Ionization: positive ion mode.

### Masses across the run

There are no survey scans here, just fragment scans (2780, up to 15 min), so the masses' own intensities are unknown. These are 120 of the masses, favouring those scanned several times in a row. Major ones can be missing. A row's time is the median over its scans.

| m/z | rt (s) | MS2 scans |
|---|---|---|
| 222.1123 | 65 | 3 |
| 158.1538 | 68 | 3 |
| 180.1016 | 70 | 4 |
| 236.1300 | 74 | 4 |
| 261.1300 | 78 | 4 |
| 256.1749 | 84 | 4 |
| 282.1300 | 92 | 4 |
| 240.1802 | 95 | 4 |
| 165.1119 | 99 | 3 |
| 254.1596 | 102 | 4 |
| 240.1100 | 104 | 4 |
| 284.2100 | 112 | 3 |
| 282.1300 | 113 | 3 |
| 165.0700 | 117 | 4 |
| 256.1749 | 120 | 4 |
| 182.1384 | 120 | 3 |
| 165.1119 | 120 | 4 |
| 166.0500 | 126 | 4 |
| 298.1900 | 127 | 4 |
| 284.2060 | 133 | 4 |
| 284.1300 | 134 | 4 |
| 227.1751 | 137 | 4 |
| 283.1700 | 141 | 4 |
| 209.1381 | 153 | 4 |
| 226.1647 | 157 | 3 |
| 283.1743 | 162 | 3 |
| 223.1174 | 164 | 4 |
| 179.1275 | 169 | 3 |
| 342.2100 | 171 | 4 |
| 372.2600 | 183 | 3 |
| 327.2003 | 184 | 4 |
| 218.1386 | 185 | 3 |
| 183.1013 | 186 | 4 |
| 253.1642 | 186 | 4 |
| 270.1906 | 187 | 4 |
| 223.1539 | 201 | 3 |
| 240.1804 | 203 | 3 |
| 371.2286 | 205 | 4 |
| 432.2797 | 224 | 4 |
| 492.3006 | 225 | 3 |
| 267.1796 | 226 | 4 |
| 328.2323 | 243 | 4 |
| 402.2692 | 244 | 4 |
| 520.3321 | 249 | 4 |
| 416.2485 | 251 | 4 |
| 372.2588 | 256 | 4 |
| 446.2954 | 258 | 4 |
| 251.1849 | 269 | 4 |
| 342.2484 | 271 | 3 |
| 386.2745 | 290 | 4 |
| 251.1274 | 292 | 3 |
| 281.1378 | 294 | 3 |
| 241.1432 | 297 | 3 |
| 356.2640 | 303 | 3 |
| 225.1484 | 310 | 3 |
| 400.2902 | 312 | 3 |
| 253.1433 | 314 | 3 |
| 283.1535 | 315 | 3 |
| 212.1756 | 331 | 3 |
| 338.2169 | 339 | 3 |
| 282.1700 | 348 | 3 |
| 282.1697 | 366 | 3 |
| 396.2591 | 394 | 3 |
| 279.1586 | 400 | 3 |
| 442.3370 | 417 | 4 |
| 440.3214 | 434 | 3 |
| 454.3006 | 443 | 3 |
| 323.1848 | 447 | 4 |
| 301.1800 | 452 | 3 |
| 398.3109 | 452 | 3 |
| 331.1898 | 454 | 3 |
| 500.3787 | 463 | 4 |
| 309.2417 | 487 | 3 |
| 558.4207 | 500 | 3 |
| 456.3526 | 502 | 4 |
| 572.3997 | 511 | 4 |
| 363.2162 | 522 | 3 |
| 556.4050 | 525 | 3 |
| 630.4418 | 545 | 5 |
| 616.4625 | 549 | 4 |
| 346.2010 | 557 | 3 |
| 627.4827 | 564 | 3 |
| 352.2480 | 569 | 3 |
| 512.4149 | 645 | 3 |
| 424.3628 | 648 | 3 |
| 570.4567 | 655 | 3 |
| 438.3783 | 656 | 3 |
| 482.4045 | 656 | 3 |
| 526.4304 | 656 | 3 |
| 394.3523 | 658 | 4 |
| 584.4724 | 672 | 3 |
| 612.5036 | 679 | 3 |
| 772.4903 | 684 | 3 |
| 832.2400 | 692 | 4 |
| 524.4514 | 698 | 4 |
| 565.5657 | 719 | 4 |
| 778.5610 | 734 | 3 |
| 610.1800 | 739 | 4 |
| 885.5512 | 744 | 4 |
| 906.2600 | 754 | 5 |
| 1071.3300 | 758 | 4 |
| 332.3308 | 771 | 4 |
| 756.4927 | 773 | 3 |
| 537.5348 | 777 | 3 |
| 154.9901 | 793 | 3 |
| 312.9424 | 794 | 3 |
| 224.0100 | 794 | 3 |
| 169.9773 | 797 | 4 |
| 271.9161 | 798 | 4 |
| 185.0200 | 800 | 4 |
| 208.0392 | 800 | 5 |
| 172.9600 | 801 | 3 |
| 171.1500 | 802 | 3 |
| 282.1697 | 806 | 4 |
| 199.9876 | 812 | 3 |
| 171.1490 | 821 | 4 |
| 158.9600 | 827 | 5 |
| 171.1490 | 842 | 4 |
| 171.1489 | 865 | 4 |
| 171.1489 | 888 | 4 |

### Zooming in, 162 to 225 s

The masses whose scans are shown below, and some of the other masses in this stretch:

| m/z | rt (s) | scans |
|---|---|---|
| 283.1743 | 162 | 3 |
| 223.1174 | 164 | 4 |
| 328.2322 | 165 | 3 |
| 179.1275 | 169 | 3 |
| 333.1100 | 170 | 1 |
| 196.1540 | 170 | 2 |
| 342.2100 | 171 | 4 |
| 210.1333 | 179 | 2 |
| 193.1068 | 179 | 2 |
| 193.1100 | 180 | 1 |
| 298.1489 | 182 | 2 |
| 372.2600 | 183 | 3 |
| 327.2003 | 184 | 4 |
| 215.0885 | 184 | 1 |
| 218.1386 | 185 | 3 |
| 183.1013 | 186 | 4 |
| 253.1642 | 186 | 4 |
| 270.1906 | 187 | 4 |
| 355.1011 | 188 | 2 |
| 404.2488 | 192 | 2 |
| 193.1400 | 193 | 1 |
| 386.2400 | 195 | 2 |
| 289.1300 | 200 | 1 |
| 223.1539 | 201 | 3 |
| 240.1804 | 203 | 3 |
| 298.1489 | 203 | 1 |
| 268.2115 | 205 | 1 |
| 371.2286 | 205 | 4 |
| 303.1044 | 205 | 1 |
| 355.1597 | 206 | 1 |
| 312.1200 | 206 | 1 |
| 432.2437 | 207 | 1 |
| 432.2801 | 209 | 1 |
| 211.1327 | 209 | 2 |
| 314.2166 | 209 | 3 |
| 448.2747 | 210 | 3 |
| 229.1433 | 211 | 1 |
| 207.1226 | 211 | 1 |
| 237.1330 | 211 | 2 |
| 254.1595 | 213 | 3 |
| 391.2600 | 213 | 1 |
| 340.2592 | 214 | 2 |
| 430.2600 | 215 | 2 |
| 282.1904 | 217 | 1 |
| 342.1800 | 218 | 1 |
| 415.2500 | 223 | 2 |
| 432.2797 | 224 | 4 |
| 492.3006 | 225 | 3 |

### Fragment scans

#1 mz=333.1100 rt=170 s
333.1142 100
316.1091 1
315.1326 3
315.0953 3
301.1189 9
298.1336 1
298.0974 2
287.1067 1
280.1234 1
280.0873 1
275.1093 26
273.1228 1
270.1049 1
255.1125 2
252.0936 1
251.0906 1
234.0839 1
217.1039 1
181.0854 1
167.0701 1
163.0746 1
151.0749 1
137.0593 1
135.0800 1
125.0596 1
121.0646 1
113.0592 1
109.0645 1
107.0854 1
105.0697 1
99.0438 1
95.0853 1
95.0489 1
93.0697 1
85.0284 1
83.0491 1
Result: Small ions: 109.0645 C7H9O+, 95.0489 C6H7O+.

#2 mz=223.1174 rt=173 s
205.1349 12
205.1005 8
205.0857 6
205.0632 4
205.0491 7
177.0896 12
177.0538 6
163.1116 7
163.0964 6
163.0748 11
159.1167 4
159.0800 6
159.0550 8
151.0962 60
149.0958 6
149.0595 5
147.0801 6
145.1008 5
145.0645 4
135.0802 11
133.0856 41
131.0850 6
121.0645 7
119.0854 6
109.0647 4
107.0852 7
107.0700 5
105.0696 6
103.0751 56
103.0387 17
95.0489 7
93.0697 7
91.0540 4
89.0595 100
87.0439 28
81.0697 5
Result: Likely formula C9H18O6 ([M+H]+, ion C9H19O6+).
Peaks:
- 81.0697: C6H9+
- 87.0439: C4H7O2+ loss of C5H12O4
- 89.0595: C4H9O2+ loss of C5H10O4
- 93.0697: C7H9+
- 95.0489: C6H7O+
- 103.0387: C4H7O3+ loss of C5H12O3
- 103.0751: C5H11O2+ loss of C4H8O4
- 105.0696: C8H9+
- 107.0700: C4H11O3+ loss of C5H8O3
- 107.0852: C8H11+
- 121.0645: C8H9O+
- 151.0962: C6H15O4+ loss of C3H4O2
- 163.0964: C7H15O4+ loss of C2H4O2

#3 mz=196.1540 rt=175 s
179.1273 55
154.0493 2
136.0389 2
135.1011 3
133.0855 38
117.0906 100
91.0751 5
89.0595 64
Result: Likely 2-[2-(2-Ethoxyethoxy)ethoxy]ethanol, CCOCCOCCOCCO (C8H18O4, [M+NH4]+). Class: Organooxygen compounds.
Peaks:
- 89.0595: C4H9O2+
- 91.0751: C4H11O2+ loss of C4H11NO2
- 117.0906: C6H13O2+ from *CCOCCOCC
- 179.1273: C8H19O4+ loss of NH3
Chance of each structure for C8H18O4 [M+NH4]+:
- 0.74 2-[2-(2-Ethoxyethoxy)ethoxy]ethanol, CCOCCOCCOCCO
- 0.26 something else

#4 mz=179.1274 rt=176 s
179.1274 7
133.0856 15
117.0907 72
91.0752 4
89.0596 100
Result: Appears at about the same time as scan 3, and together they fit one molecule, C8H18O4, as [M+NH4]+ there and [M+H]+ here. Tentatively 2-[2-(2-Ethoxyethoxy)ethoxy]ethanol, CCOCCOCCOCCO (C8H18O4, [M+H]+). Class: Organooxygen compounds.
Peaks:
- 89.0596: C4H9O2+ loss of C4H10O2
- 117.0907: C6H13O2+ loss of C2H6O2
- 179.1274: C8H19O4+ precursor
Chance of each structure for C8H18O4 [M+H]+:
- 0.60 2-[2-(2-Ethoxyethoxy)ethoxy]ethanol, CCOCCOCCOCCO
- 0.10 2-(2-(2-ethoxyethoxy)ethoxy)ethanol, COCCOCCOCCOC
- 0.30 something else

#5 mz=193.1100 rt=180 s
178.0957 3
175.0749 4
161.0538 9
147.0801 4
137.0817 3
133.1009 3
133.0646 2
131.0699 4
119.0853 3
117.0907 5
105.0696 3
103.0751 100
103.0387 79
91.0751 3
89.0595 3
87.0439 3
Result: Unassigned.

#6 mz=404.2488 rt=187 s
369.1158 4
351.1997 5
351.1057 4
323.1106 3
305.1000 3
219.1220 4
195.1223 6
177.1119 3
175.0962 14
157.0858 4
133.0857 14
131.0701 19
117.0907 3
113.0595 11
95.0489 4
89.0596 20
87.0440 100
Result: Tentative composition C16H38NO10+. This ion alone may not settle the call.
Peaks:
- 87.0440: C4H7O2+
- 89.0596: C4H9O2+
- 113.0595: C6H9O2+
- 131.0701: C6H11O3+
- 157.0858: C8H13O3+
- 175.0962: C8H15O4+
- 195.1223: C8H19O5+
- 351.1997: C16H31O8+ loss of 2 H2O + NH3

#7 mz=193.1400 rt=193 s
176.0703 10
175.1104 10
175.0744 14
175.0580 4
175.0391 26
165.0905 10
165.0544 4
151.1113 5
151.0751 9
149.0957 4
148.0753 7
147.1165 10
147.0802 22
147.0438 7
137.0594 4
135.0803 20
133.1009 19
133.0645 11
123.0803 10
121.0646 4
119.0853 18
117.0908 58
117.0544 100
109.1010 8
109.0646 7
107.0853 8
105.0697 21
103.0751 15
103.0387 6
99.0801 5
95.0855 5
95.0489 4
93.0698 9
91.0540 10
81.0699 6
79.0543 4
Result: Small ions: 117.0908 C6H13O2+.

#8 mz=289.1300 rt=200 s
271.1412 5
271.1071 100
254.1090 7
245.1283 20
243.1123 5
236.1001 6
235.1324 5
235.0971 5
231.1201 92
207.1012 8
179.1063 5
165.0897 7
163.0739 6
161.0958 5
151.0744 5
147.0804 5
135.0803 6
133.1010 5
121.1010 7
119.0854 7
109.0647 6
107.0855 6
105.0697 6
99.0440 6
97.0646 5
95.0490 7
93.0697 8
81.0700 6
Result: Small ions: 135.0803 C9H11O+, 119.0854 C9H11+, 109.0647 C7H9O+, 107.0855 C8H11+, 105.0697 C8H9+, 99.0440 C5H7O2+, 95.0490 C6H7O+, 93.0697 C7H9+, 81.0700 C6H9+.

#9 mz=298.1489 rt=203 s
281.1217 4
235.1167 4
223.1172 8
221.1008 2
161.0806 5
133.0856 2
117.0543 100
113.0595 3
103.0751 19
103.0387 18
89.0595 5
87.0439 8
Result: Tentatively COC(=O)COCCOCCOCCOCC(=O)O (C11H20O8, [M+NH4]+).
Peaks:
- 87.0439: C4H7O2+
- 89.0595: C4H9O2+
- 103.0387: C4H7O3+ loss of C7H17NO5
- 103.0751: C5H11O2+ loss of C6H13NO6
- 117.0543: C5H9O3+ loss of C6H15NO5
- 161.0806: C7H13O4+ loss of C4H11NO4
- 223.1172: C9H19O6+ loss of C2H5NO2
- 235.1167: C10H19O6+ loss of CH5NO2
Chance of each structure for C11H20O8 [M+NH4]+:
- 0.57 COC(=O)COCCOCCOCCOCC(=O)O
- 0.43 something else

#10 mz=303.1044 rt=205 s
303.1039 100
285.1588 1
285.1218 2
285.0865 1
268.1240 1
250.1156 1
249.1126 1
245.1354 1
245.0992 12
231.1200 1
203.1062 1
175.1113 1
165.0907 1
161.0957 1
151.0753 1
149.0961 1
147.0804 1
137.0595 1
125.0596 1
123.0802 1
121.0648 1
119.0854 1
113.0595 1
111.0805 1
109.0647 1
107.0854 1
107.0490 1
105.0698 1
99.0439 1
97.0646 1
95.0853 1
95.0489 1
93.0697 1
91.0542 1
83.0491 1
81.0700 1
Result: Comes out with scan 9, and together they fit one molecule, C11H20O8, as [M+NH4]+ there and [M+Na]+ here. So this ion is probably C11H20NaO8+.
Peaks:
- 81.0700: C6H9+
- 83.0491: C5H7O+
- 91.0542: C7H7+
- 93.0697: C7H9+
- 95.0489: C6H7O+
- 95.0853: C7H11+
- 97.0646: C6H9O+
- 99.0439: C5H7O2+
- 105.0698: C8H9+
- 107.0490: C7H7O+
- 107.0854: C8H11+
- 109.0647: C7H9O+
- 111.0805: C7H11O+ loss of C4H9NaO7
- 113.0595: C6H9O2+ loss of C5H11NaO6
- 119.0854: C9H11+
- 121.0648: C8H9O+
- 123.0802: C8H11O+
- 125.0596: C7H9O2+
- 137.0595: C8H9O2+
- 147.0804: C10H11O+
- 149.0961: C10H13O+
- 151.0753: C9H11O2+
- 161.0957: C11H13O+
- 165.0907: C10H13O2+
- 231.1200: C9H20NaO5+ loss of C2O3
- 245.0992: C9H18NaO6+ loss of C2H2O2
- 303.1039: C11H20NaO8+ precursor

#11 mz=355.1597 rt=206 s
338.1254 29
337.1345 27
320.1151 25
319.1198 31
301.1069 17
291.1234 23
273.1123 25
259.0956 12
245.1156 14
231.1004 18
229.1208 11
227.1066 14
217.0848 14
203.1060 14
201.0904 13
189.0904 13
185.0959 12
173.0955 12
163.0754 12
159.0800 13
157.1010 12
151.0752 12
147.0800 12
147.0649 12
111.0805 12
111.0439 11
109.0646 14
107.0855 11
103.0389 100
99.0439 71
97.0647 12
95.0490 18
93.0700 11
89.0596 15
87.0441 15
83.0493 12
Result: Tentative composition C14H27O10+.
Peaks:
- 83.0493: C5H7O+
- 87.0441: C4H7O2+
- 89.0596: C4H9O2+
- 93.0700: C7H9+
- 95.0490: C6H7O+
- 97.0647: C6H9O+
- 99.0439: C5H7O2+
- 103.0389: C4H7O3+
- 107.0855: C8H11+
- 109.0646: C7H9O+
- 111.0439: C6H7O2+
- 111.0805: C7H11O+
- 147.0649: C6H11O4+
- 147.0800: C10H11O+
- 151.0752: C9H11O2+
- 157.1010: C12H13+
- 159.0800: C11H11O+
- 163.0754: C10H11O2+
- 173.0955: C12H13O+
- 185.0959: C13H13O+
- 189.0904: C12H13O2+
- 203.1060: C13H15O2+

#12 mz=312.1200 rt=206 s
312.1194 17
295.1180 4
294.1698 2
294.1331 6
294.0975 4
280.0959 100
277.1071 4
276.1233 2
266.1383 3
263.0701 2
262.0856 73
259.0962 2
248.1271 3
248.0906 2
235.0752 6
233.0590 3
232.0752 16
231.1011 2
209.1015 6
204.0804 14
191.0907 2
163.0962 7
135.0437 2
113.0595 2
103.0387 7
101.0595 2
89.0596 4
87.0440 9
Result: Small ions: 163.0962 C7H15O4+, 103.0387 C4H7O3+, 87.0440 C4H7O2+.

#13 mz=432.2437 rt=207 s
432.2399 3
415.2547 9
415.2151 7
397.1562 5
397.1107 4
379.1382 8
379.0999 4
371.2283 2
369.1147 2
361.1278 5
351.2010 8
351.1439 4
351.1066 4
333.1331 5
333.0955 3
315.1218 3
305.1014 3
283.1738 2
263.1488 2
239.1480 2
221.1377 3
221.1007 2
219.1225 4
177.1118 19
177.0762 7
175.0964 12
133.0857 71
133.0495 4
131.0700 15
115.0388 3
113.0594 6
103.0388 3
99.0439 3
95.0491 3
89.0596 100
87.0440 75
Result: Tentative composition C17H38NO11+.
Peaks:
- 87.0440: C4H7O2+
- 89.0596: C4H9O2+
- 113.0594: C6H9O2+
- 131.0700: C6H11O3+
- 133.0495: C5H9O4+
- 175.0964: C8H15O4+
- 177.0762: C7H13O5+
- 177.1118: C8H17O4+
- 219.1225: C10H19O5+
- 351.2010: C16H31O8+
- 432.2399: C17H38NO11+ precursor
Chance of each structure for C17H34O11 [M+NH4]+:
- 0.07 O=C(O)OCCOCCOCCOCCOCCOCCOCCOCCO
- 0.03 O=C(O)C(O)COCCOCCOCCOCCOCCOCCOCCO
- 0.90 something else

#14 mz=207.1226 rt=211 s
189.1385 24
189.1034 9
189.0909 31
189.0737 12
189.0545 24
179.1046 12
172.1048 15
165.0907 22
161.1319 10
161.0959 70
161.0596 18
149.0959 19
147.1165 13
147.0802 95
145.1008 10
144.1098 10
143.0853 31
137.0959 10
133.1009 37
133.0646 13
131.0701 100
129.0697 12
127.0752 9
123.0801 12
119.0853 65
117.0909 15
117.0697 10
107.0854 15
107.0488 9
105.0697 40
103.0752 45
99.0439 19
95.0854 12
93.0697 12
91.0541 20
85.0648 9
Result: Tentative composition C9H19O5+.

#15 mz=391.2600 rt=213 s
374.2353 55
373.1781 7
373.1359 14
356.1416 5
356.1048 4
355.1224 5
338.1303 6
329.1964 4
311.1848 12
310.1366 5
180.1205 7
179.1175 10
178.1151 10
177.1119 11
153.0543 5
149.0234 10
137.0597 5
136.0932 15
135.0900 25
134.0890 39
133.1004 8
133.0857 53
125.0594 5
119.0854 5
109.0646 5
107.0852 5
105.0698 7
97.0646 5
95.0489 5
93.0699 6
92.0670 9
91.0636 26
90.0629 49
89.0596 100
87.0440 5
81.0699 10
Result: Small ions: 137.0597 C8H9O2+, 125.0594 C7H9O2+, 109.0646 C7H9O+, 105.0698 C8H9+, 93.0699 C7H9+, 89.0596 C4H9O2+, 87.0440 C4H7O2+, 81.0699 C6H9+.

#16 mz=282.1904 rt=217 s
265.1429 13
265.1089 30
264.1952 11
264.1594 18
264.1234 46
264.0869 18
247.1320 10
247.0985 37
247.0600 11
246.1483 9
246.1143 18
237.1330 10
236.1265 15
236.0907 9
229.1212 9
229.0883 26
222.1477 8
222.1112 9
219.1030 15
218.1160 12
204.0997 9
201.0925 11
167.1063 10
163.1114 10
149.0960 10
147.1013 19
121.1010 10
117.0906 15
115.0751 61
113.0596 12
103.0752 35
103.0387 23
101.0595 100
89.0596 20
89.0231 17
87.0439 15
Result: Tentative composition C12H28NO6+. This ion alone may not settle the call.
Peaks:
- 87.0439: C4H7O2+
- 89.0231: C3H5O3+
- 89.0596: C4H9O2+ loss of C8H19NO4
- 101.0595: C5H9O2+
- 103.0387: C4H7O3+
- 103.0752: C5H11O2+ loss of C7H17NO4
- 113.0596: C6H9O2+
- 115.0751: C6H11O2+
- 117.0906: C6H13O2+ loss of C6H15NO4
- 147.1013: C7H15O3+ loss of C5H13NO3
- 149.0960: C10H13O+
- 163.1114: C11H15O+
- 167.1063: C10H15O2+
- 237.1330: C10H21O6+ loss of C2H7N

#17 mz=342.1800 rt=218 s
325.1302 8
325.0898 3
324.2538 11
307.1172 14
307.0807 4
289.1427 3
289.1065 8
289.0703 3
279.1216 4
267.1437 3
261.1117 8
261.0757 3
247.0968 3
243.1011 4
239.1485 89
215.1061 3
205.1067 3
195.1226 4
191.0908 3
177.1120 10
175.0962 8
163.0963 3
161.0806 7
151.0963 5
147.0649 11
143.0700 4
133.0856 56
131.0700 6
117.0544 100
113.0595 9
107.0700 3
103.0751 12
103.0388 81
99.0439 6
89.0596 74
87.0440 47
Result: Small ions: 161.0806 C7H13O4+, 151.0963 C6H15O4+, 147.0649 C6H11O4+, 131.0700 C6H11O3+, 117.0544 C5H9O3+, 113.0595 C6H9O2+, 103.0751 C5H11O2+, 103.0388 C4H7O3+, 99.0439 C5H7O2+, 89.0596 C4H9O2+, 87.0440 C4H7O2+.

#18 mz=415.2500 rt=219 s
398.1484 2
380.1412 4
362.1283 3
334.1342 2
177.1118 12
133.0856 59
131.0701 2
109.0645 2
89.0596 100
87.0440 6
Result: Tentative formulas, best first: C22H39O5S+ 0.27. Small ions: 89.0596 C4H9O2+, 87.0440 C4H7O2+.

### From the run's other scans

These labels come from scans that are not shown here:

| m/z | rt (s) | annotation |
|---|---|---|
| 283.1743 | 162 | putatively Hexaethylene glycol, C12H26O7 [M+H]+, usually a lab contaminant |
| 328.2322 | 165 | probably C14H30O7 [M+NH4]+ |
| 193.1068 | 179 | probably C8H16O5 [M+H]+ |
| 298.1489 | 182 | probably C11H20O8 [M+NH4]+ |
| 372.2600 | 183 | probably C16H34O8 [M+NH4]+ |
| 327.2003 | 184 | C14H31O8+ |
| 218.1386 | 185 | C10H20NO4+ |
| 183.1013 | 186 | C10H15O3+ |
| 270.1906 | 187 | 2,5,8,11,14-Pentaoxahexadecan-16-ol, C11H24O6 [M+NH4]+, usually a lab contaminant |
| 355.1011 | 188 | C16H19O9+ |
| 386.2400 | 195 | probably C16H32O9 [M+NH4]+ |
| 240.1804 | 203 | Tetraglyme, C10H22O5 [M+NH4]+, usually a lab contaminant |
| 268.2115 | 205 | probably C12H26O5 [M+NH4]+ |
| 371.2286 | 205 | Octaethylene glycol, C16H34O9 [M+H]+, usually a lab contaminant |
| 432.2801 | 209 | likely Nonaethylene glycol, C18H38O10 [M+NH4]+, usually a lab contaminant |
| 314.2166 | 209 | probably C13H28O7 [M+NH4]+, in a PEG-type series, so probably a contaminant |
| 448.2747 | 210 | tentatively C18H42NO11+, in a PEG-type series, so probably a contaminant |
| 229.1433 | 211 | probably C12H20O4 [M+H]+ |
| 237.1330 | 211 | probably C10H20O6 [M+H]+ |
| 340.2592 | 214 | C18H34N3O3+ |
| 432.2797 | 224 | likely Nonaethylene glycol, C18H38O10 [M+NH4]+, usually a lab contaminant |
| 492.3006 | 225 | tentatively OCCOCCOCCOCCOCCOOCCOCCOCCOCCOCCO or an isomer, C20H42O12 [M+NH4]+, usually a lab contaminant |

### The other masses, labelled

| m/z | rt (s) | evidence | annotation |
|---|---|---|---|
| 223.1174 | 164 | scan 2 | probably C9H18O6 [M+H]+ |
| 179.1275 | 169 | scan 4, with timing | probably [M+H]+ of the molecule that gives 196.1540 (likely 2-[2-(2-Ethoxyethoxy)ethoxy]ethanol), usually a lab contaminant |
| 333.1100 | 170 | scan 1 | unassigned |
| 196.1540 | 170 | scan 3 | likely 2-[2-(2-Ethoxyethoxy)ethoxy]ethanol, C8H18O4 [M+NH4]+, usually a lab contaminant |
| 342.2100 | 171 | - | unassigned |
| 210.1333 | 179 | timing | probably [M+NH4]+ of the molecule that gives 193.1068 (C8H16O5) |
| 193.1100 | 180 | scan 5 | unassigned |
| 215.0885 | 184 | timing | probably [M+Na]+ of the molecule that gives 193.1068 (C8H16O5) |
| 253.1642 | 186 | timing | probably [M+H]+ of the molecule that gives 270.1906 (2,5,8,11,14-Pentaoxahexadecan-16-ol), usually a lab contaminant |
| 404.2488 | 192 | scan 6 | tentatively C16H38NO10+, in a PEG-type series, so probably a contaminant |
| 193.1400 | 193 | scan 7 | unassigned |
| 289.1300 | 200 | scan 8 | unassigned |
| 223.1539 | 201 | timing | probably [M+H]+ of the molecule that gives 240.1804 (Tetraglyme), usually a lab contaminant |
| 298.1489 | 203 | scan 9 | tentatively COC(=O)COCCOCCOCCOCC(=O)O, C11H20O8 [M+NH4]+, usually a lab contaminant |
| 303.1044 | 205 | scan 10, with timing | probably [M+Na]+ of the molecule that gives 298.1489 (tentatively COC(=O)COCCOCCOCCOCC(=O)O), usually a lab contaminant |
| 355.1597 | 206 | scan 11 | tentatively C14H27O10+ |
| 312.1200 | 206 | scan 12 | unassigned |
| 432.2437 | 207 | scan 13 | tentatively C17H38NO11+ |
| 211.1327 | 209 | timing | probably [M+H-H2O]+ of the molecule that gives 229.1433 (C12H20O4) |
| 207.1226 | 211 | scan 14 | tentatively C9H19O5+ |
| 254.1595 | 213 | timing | probably [M+NH4]+ of the molecule that gives 237.1330 (C10H20O6) |
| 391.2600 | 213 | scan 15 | unassigned |
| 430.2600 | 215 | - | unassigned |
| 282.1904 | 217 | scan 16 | tentatively C12H28NO6+ |
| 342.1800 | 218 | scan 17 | unassigned |
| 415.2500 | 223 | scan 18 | unassigned |

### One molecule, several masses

- At 170 s, 2 masses probably come from one molecule, likely 2-[2-(2-Ethoxyethoxy)ethoxy]ethanol (C8H18O4), usually a lab contaminant: 196.1540 [M+NH4]+ and 179.1275 [M+H]+.
- At 179 s, 3 masses probably come from one molecule, C8H16O5: 193.1068 [M+H]+, 215.0885 [M+Na]+ and 210.1333 [M+NH4]+.
- At 187 s, 2 masses probably come from one molecule, 2,5,8,11,14-Pentaoxahexadecan-16-ol (C11H24O6), usually a lab contaminant: 270.1906 [M+NH4]+ and 253.1642 [M+H]+.
- At 203 s, 2 masses probably come from one molecule, Tetraglyme (C10H22O5), usually a lab contaminant: 240.1804 [M+NH4]+ and 223.1539 [M+H]+.
- At 203 s, 2 masses probably come from one molecule, tentatively COC(=O)COCCOCCOCCOCC(=O)O (C11H20O8), usually a lab contaminant: 298.1489 [M+NH4]+ and 303.1044 [M+Na]+.
- At 211 s, 2 masses probably come from one molecule, C12H20O4: 229.1433 [M+H]+ and 211.1327 [M+H-H2O]+.
- At 211 s, 2 masses probably come from one molecule, C10H20O6: 237.1330 [M+H]+ and 254.1595 [M+NH4]+.